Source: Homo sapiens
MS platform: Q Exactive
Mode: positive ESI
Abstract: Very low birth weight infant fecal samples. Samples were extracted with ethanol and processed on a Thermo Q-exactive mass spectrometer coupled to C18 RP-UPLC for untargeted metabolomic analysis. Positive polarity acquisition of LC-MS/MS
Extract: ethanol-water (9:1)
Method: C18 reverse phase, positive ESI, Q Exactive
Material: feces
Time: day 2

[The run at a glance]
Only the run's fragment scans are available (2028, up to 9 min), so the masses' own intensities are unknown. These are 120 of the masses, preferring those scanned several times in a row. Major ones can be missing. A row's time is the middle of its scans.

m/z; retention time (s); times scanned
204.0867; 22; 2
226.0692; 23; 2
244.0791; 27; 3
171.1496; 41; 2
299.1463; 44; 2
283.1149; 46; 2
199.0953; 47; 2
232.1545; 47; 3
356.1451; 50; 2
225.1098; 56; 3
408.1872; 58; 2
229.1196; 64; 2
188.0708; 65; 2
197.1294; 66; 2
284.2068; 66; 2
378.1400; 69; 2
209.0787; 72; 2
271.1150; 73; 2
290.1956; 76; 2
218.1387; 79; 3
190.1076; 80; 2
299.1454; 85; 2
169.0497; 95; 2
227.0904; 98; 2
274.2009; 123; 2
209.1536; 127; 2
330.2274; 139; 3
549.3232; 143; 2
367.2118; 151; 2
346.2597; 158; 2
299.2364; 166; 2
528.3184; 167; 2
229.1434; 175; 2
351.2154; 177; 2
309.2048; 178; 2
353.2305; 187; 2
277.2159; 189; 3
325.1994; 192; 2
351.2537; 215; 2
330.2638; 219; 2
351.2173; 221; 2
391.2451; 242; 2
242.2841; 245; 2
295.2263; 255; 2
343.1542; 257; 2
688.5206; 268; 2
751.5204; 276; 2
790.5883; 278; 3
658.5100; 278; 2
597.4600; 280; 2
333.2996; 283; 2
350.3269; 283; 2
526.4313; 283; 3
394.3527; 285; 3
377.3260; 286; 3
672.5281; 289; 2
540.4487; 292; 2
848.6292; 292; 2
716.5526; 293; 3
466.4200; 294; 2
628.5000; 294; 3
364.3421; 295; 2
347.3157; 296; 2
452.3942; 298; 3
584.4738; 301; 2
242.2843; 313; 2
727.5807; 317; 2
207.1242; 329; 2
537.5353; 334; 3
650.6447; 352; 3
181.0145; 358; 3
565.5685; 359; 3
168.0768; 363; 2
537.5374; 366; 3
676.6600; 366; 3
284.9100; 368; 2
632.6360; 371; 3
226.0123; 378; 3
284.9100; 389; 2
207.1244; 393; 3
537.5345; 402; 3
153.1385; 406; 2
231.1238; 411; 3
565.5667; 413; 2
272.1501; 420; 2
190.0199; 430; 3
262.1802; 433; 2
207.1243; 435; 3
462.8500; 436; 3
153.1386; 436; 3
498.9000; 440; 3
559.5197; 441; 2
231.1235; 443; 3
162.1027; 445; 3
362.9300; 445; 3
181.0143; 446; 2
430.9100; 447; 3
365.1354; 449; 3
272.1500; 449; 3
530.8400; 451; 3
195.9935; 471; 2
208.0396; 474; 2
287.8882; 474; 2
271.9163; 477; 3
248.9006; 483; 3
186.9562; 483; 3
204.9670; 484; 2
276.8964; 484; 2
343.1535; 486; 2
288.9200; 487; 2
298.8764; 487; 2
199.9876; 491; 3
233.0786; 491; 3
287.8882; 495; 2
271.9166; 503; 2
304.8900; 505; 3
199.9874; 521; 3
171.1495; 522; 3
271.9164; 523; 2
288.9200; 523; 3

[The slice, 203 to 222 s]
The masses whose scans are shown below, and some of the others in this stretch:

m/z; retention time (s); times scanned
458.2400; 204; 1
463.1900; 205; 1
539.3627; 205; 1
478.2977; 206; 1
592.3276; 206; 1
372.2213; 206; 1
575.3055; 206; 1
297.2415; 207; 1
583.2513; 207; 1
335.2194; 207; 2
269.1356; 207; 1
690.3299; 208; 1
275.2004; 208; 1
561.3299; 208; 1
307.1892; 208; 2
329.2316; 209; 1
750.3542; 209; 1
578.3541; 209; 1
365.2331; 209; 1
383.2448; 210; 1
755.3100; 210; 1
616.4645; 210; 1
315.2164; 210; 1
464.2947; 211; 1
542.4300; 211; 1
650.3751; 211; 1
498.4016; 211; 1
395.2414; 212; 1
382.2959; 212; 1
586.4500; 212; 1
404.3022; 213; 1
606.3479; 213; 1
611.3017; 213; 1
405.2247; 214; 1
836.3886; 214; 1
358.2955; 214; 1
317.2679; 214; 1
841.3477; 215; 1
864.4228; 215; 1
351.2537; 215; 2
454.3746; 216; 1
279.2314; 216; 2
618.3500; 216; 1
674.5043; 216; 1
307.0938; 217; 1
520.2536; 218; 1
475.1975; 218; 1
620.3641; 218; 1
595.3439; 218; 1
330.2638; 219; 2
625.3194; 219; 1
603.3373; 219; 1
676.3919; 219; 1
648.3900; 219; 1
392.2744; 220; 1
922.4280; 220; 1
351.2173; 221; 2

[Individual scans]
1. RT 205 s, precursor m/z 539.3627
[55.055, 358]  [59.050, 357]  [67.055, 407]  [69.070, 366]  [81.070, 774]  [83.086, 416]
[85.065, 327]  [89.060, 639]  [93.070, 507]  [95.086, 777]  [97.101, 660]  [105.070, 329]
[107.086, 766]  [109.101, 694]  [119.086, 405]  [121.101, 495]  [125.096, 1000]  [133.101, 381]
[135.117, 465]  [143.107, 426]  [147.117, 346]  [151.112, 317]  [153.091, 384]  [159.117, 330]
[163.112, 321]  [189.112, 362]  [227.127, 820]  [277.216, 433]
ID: Ion formula probably C30H51O8+. Confidence 0.88.
Peak assignments: 277.216: C18H29O2+; 227.127: C12H19O4+; 189.112: C9H17O4+; 163.112: C11H15O+; 159.117: C12H15+; 153.091: C9H13O2+; 151.112: C10H15O+; 147.117: C11H15+; 143.107: C8H15O2+; 135.117: C10H15+; 133.101: C10H13+; 125.096: C8H13O+; 121.101: C9H13+; 119.086: C9H11+; 109.101: C8H13+; 107.086: C8H11+; 105.070: C8H9+; 97.101: C7H13+; 95.086: C7H11+; 93.070: C7H9+; 85.065: C5H9O+; 83.086: C6H11+; 81.070: C6H9+; 69.070: C5H9+; 67.055: C5H7+; 59.050: C3H7O+; 55.055: C4H7+

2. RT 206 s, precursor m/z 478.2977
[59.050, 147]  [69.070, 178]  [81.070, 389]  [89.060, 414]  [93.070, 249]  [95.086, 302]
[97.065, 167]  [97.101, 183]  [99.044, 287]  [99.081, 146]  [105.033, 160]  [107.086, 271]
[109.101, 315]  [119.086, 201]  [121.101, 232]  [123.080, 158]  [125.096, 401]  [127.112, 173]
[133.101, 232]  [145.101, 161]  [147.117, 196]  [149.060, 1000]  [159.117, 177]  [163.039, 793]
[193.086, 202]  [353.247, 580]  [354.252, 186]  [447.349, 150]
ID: Likely formula C23H40O9 ([M+NH4]+, ion C23H44NO9+). This scan alone may not settle the call. Confidence 0.76.
Peak assignments: 193.086: C11H13O3+; 163.039: C9H7O3+; 159.117: C12H15+; 149.060: C9H9O2+; 147.117: C11H15+; 145.101: C11H13+; 133.101: C10H13+; 127.112: C8H15O+; 125.096: C8H13O+; 123.080: C8H11O+; 121.101: C9H13+; 119.086: C9H11+; 109.101: C8H13+; 107.086: C8H11+; 105.033: C7H5O+; 99.081: C6H11O+; 99.044: C5H7O2+; 97.101: C7H13+; 97.065: C6H9O+; 95.086: C7H11+; 93.070: C7H9+; 89.060: C4H9O2+; 81.070: C6H9+; 69.070: C5H9+; 59.050: C3H7O+

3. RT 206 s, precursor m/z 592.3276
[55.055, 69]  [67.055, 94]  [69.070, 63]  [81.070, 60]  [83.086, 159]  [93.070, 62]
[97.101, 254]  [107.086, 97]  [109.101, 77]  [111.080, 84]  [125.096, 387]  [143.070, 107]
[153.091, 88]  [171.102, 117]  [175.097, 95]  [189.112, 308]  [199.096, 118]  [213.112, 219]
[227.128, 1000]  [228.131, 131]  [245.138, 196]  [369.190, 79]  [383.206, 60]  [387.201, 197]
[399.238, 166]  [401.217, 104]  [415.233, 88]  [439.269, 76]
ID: Ion formula probably C28H50NO12+.
Peak assignments: 439.269: C24H39O7+ (C4H11NO5 lost); 415.233: C21H35O8+ (C7H15NO4 lost); 401.217: C20H33O8+ (C8H17NO4 lost); 399.238: C21H35O7+ (C7H15NO5 lost); 387.201: C19H31O8+; 383.206: C20H31O7+; 369.190: C19H29O7+; 245.138: C12H21O5+; 227.128: C12H19O4+; 213.112: C11H17O4+; 199.096: C10H15O4+; 189.112: C9H17O4+; 175.097: C8H15O4+; 171.102: C9H15O3+; 153.091: C9H13O2+; 143.070: C7H11O3+; 125.096: C8H13O+; 111.080: C7H11O+; 109.101: C8H13+; 107.086: C8H11+; 97.101: C7H13+; 93.070: C7H9+; 83.086: C6H11+; 81.070: C6H9+; 69.070: C5H9+; 67.055: C5H7+; 55.055: C4H7+

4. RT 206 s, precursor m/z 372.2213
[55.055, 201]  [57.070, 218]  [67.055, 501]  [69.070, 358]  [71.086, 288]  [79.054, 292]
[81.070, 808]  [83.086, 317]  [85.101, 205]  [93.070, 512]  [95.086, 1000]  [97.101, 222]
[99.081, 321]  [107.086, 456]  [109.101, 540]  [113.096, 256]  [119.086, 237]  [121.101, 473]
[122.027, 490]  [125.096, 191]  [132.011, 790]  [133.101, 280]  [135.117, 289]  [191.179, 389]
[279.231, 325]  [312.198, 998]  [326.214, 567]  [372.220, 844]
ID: Likely formula C19H33NO4S ([M+H]+, ion C19H34NO4S+). Confidence 0.86.
Peak assignments: 372.220: precursor; 326.214: C18H32NO2S+ (CH2O2 lost); 312.198: C17H30NO2S+ (C2H4O2 lost); 279.231: C18H31O2+ (CH3NO2S lost); 191.179: C14H23+ (C5H11NO4S lost); 135.117: C10H15+; 133.101: C10H13+; 132.011: C4H6NO2S+; 125.096: C8H13O+; 122.027: C3H8NO2S+; 121.101: C9H13+; 119.086: C9H11+; 113.096: C7H13O+; 109.101: C8H13+; 107.086: C8H11+; 99.081: C6H11O+; 97.101: C7H13+; 95.086: C7H11+; 93.070: C7H9+; 85.101: C6H13+; 83.086: C6H11+; 81.070: C6H9+; 79.054: C6H7+; 71.086: C5H11+; 69.070: C5H9+; 67.055: C5H7+; 57.070: C4H9+; 55.055: C4H7+

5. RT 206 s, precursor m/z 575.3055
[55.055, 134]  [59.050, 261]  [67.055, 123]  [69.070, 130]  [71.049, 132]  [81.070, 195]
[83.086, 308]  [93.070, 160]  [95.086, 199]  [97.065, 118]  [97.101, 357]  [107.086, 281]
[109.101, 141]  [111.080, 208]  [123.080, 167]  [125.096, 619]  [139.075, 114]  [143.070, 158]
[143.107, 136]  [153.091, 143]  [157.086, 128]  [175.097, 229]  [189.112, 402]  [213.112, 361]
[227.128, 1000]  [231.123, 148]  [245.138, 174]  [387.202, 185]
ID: Ion formula probably C28H47O12+.
Peak assignments: 387.202: C19H31O8+ (C9H16O4 lost); 245.138: C12H21O5+; 231.123: C11H19O5+; 227.128: C12H19O4+; 213.112: C11H17O4+; 189.112: C9H17O4+; 175.097: C8H15O4+; 157.086: C8H13O3+; 153.091: C9H13O2+; 143.107: C8H15O2+; 143.070: C7H11O3+; 139.075: C8H11O2+; 125.096: C8H13O+; 123.080: C8H11O+; 111.080: C7H11O+; 109.101: C8H13+; 107.086: C8H11+; 97.101: C7H13+; 97.065: C6H9O+; 95.086: C7H11+; 93.070: C7H9+; 83.086: C6H11+; 81.070: C6H9+; 71.049: C4H7O+; 69.070: C5H9+; 67.055: C5H7+; 59.050: C3H7O+; 55.055: C4H7+

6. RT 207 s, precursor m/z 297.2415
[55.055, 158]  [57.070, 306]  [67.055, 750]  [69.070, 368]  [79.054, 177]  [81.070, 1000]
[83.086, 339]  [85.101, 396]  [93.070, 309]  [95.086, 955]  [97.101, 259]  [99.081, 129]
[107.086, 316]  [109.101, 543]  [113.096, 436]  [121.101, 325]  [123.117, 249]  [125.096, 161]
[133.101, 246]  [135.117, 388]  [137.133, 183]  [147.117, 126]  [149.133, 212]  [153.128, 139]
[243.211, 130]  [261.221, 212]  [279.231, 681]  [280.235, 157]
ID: Composition C18H33O3+; not identified further. This scan alone may not settle the call. Confidence 0.95.
Peak assignments: 279.231: C18H31O2+ (H2O lost); 261.221: C18H29O+ (2 H2O lost); 243.211: C18H27+ (3 H2O lost); 153.128: C10H17O+ (C8H16O2 lost); 149.133: C11H17+ (C7H16O3 lost); 147.117: C11H15+; 137.133: C10H17+ (C8H16O3 lost); 135.117: C10H15+ (C8H18O3 lost); 133.101: C10H13+; 125.096: C8H13O+ (C10H20O2 lost); 123.117: C9H15+ (C9H18O3 lost); 121.101: C9H13+ (C9H20O3 lost); 113.096: C7H13O+ (C11H20O2 lost); 109.101: C8H13+ (C10H20O3 lost); 107.086: C8H11+ (C10H22O3 lost); 99.081: C6H11O+ (C12H22O2 lost); 97.101: C7H13+; 95.086: C7H11+; 93.070: C7H9+; 85.101: C6H13+; 83.086: C6H11+; 81.070: C6H9+; 79.054: C6H7+; 69.070: C5H9+; 67.055: C5H7+; 57.070: C4H9+; 55.055: C4H7+

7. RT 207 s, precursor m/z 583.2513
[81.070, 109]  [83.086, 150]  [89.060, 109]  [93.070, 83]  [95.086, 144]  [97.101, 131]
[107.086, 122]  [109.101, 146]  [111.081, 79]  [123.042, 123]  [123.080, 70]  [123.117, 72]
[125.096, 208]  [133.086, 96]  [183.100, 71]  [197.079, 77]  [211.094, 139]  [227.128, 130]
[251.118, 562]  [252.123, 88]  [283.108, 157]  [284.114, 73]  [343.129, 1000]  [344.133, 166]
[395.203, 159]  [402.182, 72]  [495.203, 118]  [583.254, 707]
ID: Ion formula probably C33H35N4O6+. Confidence 0.51.
Peak assignments: 583.254: precursor; 495.203: C29H27N4O4+ (C4H8O2 lost); 402.182: C24H24N3O3+ (C9H11NO3 lost); 395.203: C28H27O2+ (C5H8N4O4 lost); 343.129: C18H19N2O5+; 283.108: C16H15N2O3+; 251.118: C16H15N2O+; 211.094: C9H13N3O3+•; 125.096: C8H13O+; 123.117: C9H15+; 123.080: C8H11O+; 111.081: C7H11O+; 109.101: C8H13+; 107.086: C8H11+; 97.101: C7H13+; 95.086: C7H11+; 93.070: C7H9+; 83.086: C6H11+; 81.070: C6H9+

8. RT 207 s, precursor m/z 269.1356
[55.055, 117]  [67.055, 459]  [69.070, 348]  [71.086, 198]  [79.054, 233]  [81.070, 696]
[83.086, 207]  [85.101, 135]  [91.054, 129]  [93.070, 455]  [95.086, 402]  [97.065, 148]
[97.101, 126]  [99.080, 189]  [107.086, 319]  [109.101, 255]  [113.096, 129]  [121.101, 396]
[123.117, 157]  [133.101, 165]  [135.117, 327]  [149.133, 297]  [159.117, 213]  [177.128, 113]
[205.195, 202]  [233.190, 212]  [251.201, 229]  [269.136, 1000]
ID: Ion formula probably C12H22NaO5+. This spectrum alone may not be enough to confirm it. Confidence 0.65.
Peak assignments: 269.136: precursor; 177.128: C12H17O+; 149.133: C11H17+; 135.117: C10H15+; 133.101: C10H13+; 123.117: C9H15+ (C3H7NaO5 lost); 121.101: C9H13+; 113.096: C7H13O+ (C5H9NaO4 lost); 109.101: C8H13+ (C4H9NaO5 lost); 107.086: C8H11+; 99.080: C6H11O+ (C6H11NaO4 lost); 97.101: C7H13+ (C5H9NaO5 lost); 97.065: C6H9O+ (C6H13NaO4 lost); 95.086: C7H11+ (C5H11NaO5 lost); 93.070: C7H9+; 91.054: C7H7+; 85.101: C6H13+ (C6H9NaO5 lost); 83.086: C6H11+ (C6H11NaO5 lost); 81.070: C6H9+ (C6H13NaO5 lost); 79.054: C6H7+; 71.086: C5H11+ (C7H11NaO5 lost); 69.070: C5H9+; 67.055: C5H7+; 55.055: C4H7+

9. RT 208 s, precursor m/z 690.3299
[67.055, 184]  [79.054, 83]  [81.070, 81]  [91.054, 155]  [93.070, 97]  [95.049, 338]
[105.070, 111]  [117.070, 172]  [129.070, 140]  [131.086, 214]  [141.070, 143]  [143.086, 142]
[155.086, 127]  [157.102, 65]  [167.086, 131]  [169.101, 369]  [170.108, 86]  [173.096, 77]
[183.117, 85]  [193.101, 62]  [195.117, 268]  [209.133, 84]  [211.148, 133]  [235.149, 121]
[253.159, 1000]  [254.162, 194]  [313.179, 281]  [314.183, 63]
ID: Likely formula C32H48O15 ([M+NH4]+, ion C32H52NO15+). Confidence 0.82.
Peak assignments: 313.179: C20H25O3+; 253.159: C18H21O+; 235.149: C18H19+; 211.148: C16H19+; 209.133: C16H17+; 195.117: C15H15+; 193.101: C15H13+; 183.117: C14H15+; 173.096: C12H13O+; 169.101: C13H13+; 167.086: C13H11+; 157.102: C12H13+; 155.086: C12H11+; 143.086: C11H11+; 141.070: C11H9+; 131.086: C10H11+; 129.070: C10H9+; 117.070: C9H9+; 105.070: C8H9+; 95.049: C6H7O+; 93.070: C7H9+; 91.054: C7H7+; 81.070: C6H9+; 79.054: C6H7+; 67.055: C5H7+

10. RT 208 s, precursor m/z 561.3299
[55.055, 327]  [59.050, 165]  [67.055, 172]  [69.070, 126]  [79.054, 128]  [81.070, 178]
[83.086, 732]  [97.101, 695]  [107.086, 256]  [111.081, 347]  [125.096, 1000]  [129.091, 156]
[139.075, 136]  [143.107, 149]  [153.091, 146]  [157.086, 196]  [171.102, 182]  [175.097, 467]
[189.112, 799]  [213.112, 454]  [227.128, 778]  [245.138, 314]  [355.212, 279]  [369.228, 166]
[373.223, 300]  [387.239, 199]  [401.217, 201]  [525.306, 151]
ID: Ion formula probably C28H49O11+.
Peak assignments: 525.306: C28H45O9+ (2 H2O lost); 401.217: C20H33O8+ (C8H16O3 lost); 387.239: C20H35O7+ (C8H14O4 lost); 373.223: C19H33O7+ (C9H16O4 lost); 369.228: C20H33O6+ (C8H16O5 lost); 355.212: C19H31O6+; 245.138: C12H21O5+; 227.128: C12H19O4+; 213.112: C11H17O4+; 189.112: C9H17O4+; 175.097: C8H15O4+; 171.102: C9H15O3+; 157.086: C8H13O3+; 153.091: C9H13O2+; 143.107: C8H15O2+; 139.075: C8H11O2+; 129.091: C7H13O2+; 125.096: C8H13O+; 111.081: C7H11O+; 107.086: C8H11+; 97.101: C7H13+; 83.086: C6H11+; 81.070: C6H9+; 79.054: C6H7+; 69.070: C5H9+; 67.055: C5H7+; 59.050: C3H7O+; 55.055: C4H7+

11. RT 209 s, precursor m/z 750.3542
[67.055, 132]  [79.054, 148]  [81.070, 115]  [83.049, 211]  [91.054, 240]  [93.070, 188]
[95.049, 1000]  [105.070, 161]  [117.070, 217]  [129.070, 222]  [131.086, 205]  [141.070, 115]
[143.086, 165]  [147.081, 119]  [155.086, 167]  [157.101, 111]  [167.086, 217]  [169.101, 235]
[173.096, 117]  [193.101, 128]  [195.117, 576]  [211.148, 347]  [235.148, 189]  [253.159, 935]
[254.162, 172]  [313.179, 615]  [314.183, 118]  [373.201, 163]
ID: Likely formula C34H52O17 ([M+NH4]+, ion C34H56NO17+). Confidence 0.75.
Peak assignments: 373.201: C22H29O5+; 313.179: C20H25O3+; 253.159: C18H21O+; 235.148: C18H19+; 211.148: C16H19+; 195.117: C15H15+; 193.101: C15H13+; 173.096: C12H13O+; 169.101: C13H13+; 167.086: C13H11+; 157.101: C12H13+; 155.086: C12H11+; 147.081: C10H11O+; 143.086: C11H11+; 141.070: C11H9+; 131.086: C10H11+; 129.070: C10H9+; 117.070: C9H9+; 105.070: C8H9+; 95.049: C6H7O+; 93.070: C7H9+; 91.054: C7H7+; 83.049: C5H7O+; 81.070: C6H9+; 79.054: C6H7+; 67.055: C5H7+

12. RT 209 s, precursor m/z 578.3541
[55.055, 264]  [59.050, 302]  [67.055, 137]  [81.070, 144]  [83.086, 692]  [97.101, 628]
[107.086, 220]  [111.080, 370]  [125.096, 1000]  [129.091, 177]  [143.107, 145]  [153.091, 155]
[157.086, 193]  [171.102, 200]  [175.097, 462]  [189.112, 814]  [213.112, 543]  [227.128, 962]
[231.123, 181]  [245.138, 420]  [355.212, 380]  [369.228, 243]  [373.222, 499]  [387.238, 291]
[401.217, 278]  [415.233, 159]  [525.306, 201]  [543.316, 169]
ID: Ion formula probably C28H52NO11+.
Peak assignments: 543.316: C28H47O10+ (H2O + NH3 lost); 525.306: C28H45O9+ (2 H2O + NH3 lost); 415.233: C21H35O8+ (C7H17NO3 lost); 401.217: C20H33O8+ (C8H19NO3 lost); 387.238: C20H35O7+ (C8H17NO4 lost); 373.222: C19H33O7+; 369.228: C20H33O6+; 355.212: C19H31O6+; 245.138: C12H21O5+; 231.123: C11H19O5+; 227.128: C12H19O4+; 213.112: C11H17O4+; 189.112: C9H17O4+; 175.097: C8H15O4+; 171.102: C9H15O3+; 157.086: C8H13O3+; 153.091: C9H13O2+; 143.107: C8H15O2+; 129.091: C7H13O2+; 125.096: C8H13O+; 111.080: C7H11O+; 107.086: C8H11+; 97.101: C7H13+; 83.086: C6H11+; 81.070: C6H9+; 67.055: C5H7+; 59.050: C3H7O+; 55.055: C4H7+

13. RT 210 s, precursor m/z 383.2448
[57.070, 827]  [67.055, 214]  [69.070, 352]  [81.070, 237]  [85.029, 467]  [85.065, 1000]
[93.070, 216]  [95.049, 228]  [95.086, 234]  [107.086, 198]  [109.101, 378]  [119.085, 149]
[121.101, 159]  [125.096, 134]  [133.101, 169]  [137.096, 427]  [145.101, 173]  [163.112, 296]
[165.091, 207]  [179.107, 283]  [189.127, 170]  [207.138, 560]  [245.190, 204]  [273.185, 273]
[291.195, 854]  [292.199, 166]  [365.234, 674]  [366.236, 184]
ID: Tentatively the lipid MG 18:4;O2 (C21H34O6, [M+H]+). Confidence 0.55.
Peak assignments: 365.234: C21H33O5+ (H2O lost); 291.195: C18H27O3+ (C3H8O3 lost); 273.185: C18H25O2+; 245.190: C17H25O+ (C4H10O5 lost); 207.138: C13H19O2+ (C8H16O4 lost); 189.127: C13H17O+ (C8H18O5 lost); 179.107: C11H15O2+; 165.091: C10H13O2+; 163.112: C11H15O+; 145.101: C11H13+; 137.096: C9H13O+; 133.101: C10H13+; 125.096: C8H13O+; 121.101: C9H13+; 119.085: C9H11+; 109.101: C8H13+; 107.086: C8H11+; 95.086: C7H11+; 95.049: C6H7O+; 93.070: C7H9+; 85.065: C5H9O+; 85.029: C4H5O2+; 81.070: C6H9+; 69.070: C5H9+; 67.055: C5H7+; 57.070: C4H9+

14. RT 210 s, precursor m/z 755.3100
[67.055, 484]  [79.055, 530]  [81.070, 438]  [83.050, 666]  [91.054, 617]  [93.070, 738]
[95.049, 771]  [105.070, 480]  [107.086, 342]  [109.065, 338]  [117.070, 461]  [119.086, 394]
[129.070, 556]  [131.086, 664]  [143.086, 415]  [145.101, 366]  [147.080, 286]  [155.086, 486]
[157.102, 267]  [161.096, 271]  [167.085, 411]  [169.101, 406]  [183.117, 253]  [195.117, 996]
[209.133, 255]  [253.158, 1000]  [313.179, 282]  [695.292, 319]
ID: Elutes with scan 11, and together they fit one molecule, C34H52O17, as [M+NH4]+ there and [M+Na]+ here. The ion is then C34H52NaO17+.
Peak assignments: 253.158: C18H21O+; 209.133: C16H17+; 195.117: C15H15+; 183.117: C14H15+; 169.101: C13H13+; 167.085: C13H11+; 161.096: C11H13O+; 157.102: C12H13+; 155.086: C12H11+; 147.080: C10H11O+; 145.101: C11H13+; 143.086: C11H11+; 131.086: C10H11+; 129.070: C10H9+; 119.086: C9H11+; 117.070: C9H9+; 109.065: C7H9O+; 107.086: C8H11+; 105.070: C8H9+; 95.049: C6H7O+; 93.070: C7H9+; 91.054: C7H7+; 83.050: C5H7O+; 81.070: C6H9+; 79.055: C6H7+; 67.055: C5H7+

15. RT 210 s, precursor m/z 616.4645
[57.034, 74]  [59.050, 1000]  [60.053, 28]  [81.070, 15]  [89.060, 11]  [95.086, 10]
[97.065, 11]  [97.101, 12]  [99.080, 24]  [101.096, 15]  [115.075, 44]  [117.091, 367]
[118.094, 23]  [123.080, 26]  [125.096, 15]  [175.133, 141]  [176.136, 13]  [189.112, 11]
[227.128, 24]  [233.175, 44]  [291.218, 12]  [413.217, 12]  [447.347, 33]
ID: Likely PPG (10), CC(O)COC(C)COC(C)COC(C)COC(C)COC(C)COC(C)COC(C)COC(C)COC(C)CO (C30H62O11, [M+NH4]+). Confidence 0.81.
Peak assignments: 233.175: C12H25O4+; 175.133: C9H19O3+; 117.091: C6H13O2+; 115.075: C6H11O2+; 59.050: C3H7O+; 57.034: C3H5O+
Candidates for C30H62O11 [M+NH4]+, with the chance of each: PPG (10), CC(O)COC(C)COC(C)COC(C)COC(C)COC(C)COC(C)COC(C)COC(C)COC(C)CO: 0.81; CC(O)COC(C)COC(C)COC(C)COC(C)COCC(C)OCC(C)OCC(C)OCC(C)OCC(C)O: 0.06; not listed: 0.13

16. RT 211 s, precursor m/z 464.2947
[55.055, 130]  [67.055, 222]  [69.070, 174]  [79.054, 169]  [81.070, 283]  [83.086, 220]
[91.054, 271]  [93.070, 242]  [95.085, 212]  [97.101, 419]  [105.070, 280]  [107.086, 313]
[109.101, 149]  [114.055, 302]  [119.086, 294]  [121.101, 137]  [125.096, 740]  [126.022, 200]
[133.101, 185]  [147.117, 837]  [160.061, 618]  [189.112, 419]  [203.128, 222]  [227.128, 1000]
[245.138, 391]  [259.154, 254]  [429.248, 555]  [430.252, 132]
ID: Low-mass fragments fit 147.117 C11H15+, 133.101 C10H13+, 121.101 C9H13+, 119.086 C9H11+, 114.055 C5H8NO2+, 109.101 C8H13+, 107.086 C8H11+, 105.070 C8H9+, 97.101 C7H13+, 95.085 C7H11+, 93.070 C7H9+, 91.054 C7H7+, 83.086 C6H11+, 81.070 C6H9+, 79.054 C6H7+, 69.070 C5H9+, 67.055 C5H7+, 55.055 C4H7+.

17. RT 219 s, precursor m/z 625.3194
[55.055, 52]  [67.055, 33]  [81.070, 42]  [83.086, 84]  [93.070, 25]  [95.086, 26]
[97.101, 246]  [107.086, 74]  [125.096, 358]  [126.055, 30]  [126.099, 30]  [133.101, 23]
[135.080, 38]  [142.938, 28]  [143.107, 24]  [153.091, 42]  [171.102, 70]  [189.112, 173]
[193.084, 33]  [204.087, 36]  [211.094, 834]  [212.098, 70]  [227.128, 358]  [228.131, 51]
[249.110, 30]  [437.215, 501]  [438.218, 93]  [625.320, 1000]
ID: Ion formula probably C30H50NaO12+.
Peak assignments: 625.320: precursor; 227.128: C12H19O4+; 211.094: C9H16NaO4+; 189.112: C9H17O4+; 171.102: C9H15O3+; 153.091: C9H13O2+; 135.080: C9H11O+; 125.096: C8H13O+; 107.086: C8H11+; 97.101: C7H13+; 83.086: C6H11+; 81.070: C6H9+; 55.055: C4H7+

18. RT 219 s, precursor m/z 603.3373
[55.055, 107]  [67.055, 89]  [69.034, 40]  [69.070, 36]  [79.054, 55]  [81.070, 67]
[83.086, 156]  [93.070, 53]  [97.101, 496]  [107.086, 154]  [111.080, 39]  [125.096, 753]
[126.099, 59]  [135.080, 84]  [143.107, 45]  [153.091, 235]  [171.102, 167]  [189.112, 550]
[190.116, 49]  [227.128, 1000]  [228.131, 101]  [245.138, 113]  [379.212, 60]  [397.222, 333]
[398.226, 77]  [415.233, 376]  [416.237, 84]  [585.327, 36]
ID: Ion formula probably C30H51O12+.
Peak assignments: 415.233: C21H35O8+ (C9H16O4 lost); 397.222: C21H33O7+; 379.212: C21H31O6+; 245.138: C12H21O5+; 227.128: C12H19O4+; 189.112: C9H17O4+; 171.102: C9H15O3+; 153.091: C9H13O2+; 143.107: C8H15O2+; 135.080: C9H11O+; 125.096: C8H13O+; 107.086: C8H11+; 97.101: C7H13+; 93.070: C7H9+; 83.086: C6H11+; 81.070: C6H9+; 79.054: C6H7+; 67.055: C5H7+; 55.055: C4H7+

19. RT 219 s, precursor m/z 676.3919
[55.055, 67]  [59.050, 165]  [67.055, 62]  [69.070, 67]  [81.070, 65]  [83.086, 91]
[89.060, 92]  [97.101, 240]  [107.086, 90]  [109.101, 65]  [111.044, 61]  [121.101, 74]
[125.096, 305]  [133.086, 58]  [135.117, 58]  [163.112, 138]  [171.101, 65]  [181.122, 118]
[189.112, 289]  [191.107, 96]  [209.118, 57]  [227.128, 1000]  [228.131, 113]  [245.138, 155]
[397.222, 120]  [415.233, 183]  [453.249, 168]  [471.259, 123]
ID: Low-mass fragments fit 135.117 C10H15+, 121.101 C9H13+, 109.101 C8H13+, 107.086 C8H11+, 97.101 C7H13+, 89.060 C4H9O2+, 83.086 C6H11+, 81.070 C6H9+, 69.070 C5H9+, 67.055 C5H7+, 59.050 C3H7O+, 55.055 C4H7+. Ranked ion formulas (unconfirmed): C33H58NO13+ 0.19.

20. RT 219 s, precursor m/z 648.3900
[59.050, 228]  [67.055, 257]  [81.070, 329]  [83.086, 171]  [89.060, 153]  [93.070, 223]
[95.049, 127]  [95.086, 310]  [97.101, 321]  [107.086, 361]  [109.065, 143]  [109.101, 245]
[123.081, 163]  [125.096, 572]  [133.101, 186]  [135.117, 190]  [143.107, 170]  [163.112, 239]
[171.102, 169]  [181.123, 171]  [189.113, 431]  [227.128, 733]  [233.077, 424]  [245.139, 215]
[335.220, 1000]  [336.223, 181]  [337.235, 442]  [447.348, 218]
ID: Ion formula probably C32H58NO12+. This scan alone may not settle the call. Confidence 0.62.
Peak assignments: 447.348: C28H47O4+; 335.220: C20H31O4+; 245.139: C12H21O5+; 227.128: C12H19O4+; 189.113: C9H17O4+; 181.123: C11H17O2+; 171.102: C9H15O3+; 163.112: C11H15O+; 143.107: C8H15O2+; 135.117: C10H15+; 133.101: C10H13+; 125.096: C8H13O+; 123.081: C8H11O+; 109.101: C8H13+; 109.065: C7H9O+; 107.086: C8H11+; 97.101: C7H13+; 95.086: C7H11+; 95.049: C6H7O+; 93.070: C7H9+; 89.060: C4H9O2+; 83.086: C6H11+; 81.070: C6H9+; 67.055: C5H7+; 59.050: C3H7O+

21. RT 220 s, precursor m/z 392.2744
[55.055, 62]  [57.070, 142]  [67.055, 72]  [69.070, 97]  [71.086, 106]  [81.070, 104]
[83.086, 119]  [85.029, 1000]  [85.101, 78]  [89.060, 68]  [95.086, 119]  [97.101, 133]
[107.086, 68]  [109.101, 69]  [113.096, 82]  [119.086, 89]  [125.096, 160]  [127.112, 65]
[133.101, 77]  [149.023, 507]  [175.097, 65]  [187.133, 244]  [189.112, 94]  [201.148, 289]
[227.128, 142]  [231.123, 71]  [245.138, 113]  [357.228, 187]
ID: Low-mass fragments fit 133.101 C10H13+, 119.086 C9H11+, 109.101 C8H13+, 107.086 C8H11+, 97.101 C7H13+, 95.086 C7H11+, 89.060 C4H9O2+, 85.101 C6H13+, 85.029 C4H5O2+, 83.086 C6H11+, 81.070 C6H9+, 71.086 C5H11+, 69.070 C5H9+, 67.055 C5H7+, 57.070 C4H9+, 55.055 C4H7+.

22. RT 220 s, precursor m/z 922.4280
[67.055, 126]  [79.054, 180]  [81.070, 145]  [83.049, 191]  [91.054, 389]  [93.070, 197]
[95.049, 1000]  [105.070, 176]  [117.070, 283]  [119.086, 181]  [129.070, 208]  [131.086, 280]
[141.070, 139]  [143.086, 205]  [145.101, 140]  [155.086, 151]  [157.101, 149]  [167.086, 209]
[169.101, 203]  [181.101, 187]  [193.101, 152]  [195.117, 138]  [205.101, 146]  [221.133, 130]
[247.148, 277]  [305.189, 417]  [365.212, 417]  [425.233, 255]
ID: Low-mass fragments fit 169.101 C13H13+, 157.101 C12H13+, 155.086 C12H11+, 145.101 C11H13+, 143.086 C11H11+, 141.070 C11H9+, 131.086 C10H11+, 129.070 C10H9+, 119.086 C9H11+, 117.070 C9H9+, 105.070 C8H9+, 93.070 C7H9+, 91.054 C7H7+, 81.070 C6H9+, 79.054 C6H7+, 67.055 C5H7+.

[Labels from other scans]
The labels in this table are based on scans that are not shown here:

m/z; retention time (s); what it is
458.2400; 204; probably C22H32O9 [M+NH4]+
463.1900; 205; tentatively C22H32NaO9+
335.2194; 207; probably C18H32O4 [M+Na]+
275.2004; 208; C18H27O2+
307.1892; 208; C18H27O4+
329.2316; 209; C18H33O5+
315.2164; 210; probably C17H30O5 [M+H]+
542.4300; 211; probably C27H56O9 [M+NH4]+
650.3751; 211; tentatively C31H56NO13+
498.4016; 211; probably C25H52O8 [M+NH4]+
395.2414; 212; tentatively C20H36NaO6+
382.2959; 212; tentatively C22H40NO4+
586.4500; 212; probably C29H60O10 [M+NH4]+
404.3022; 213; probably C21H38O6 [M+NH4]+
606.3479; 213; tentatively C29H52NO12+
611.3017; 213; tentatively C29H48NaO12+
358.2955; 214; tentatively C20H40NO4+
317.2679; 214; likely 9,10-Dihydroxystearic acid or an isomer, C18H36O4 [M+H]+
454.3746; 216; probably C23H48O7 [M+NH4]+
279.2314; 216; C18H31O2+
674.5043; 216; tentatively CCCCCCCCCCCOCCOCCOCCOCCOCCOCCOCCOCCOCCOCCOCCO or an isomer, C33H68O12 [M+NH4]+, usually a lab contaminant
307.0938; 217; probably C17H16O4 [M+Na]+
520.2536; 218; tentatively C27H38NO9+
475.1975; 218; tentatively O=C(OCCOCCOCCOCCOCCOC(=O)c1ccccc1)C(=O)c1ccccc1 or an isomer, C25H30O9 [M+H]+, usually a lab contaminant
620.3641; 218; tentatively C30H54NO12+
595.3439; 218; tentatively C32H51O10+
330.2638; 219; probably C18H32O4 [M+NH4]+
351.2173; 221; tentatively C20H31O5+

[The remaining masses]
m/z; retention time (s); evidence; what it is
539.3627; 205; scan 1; tentatively C30H51O8+
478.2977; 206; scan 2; probably C23H40O9 [M+NH4]+
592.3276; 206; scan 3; tentatively C28H50NO12+
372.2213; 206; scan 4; probably C19H33NO4S [M+H]+
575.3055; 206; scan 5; tentatively C28H47O12+
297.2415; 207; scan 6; probably C18H33O3+
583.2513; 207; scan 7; tentatively C33H35N4O6+
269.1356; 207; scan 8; tentatively C12H22NaO5+
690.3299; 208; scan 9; probably C32H48O15 [M+NH4]+
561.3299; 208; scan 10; tentatively C28H49O11+
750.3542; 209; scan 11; probably C34H52O17 [M+NH4]+
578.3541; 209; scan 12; tentatively C28H52NO11+
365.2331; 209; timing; probably [M+H-H2O]+ of the molecule that gives 383.2448 (tentatively MG 18:4;O2)
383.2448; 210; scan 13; tentatively MG 18:4;O2, C21H34O6 [M+H]+
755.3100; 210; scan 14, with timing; probably [M+Na]+ of the molecule that gives 750.3542 (C34H52O17)
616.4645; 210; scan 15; likely PPG (10), C30H62O11 [M+NH4]+, usually a lab contaminant
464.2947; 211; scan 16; unlabelled
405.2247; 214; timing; probably [M+Na]+ of the molecule that gives 383.2448 (tentatively MG 18:4;O2)
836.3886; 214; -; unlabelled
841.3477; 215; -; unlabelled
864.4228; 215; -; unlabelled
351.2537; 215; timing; probably [M+H-2H2O]+ of the molecule that gives 404.3022 (C21H38O6)
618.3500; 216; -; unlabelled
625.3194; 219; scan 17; tentatively C30H50NaO12+
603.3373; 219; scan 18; tentatively C30H51O12+
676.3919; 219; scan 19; unlabelled
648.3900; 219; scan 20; tentatively C32H58NO12+
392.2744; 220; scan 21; unlabelled
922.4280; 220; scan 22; unlabelled

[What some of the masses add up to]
- At 209 s, 2 masses probably come from one molecule, C34H52O17: 750.3542 [M+NH4]+ and 755.3100 [M+Na]+.
- At 210 s, 3 masses probably come from one molecule, tentatively MG 18:4;O2 (C21H34O6): 383.2448 [M+H]+, 405.2247 [M+Na]+ and 365.2331 [M+H-H2O]+.
- At 213 s, 2 masses probably come from one molecule, C21H38O6: 404.3022 [M+NH4]+ and 351.2537 [M+H-2H2O]+.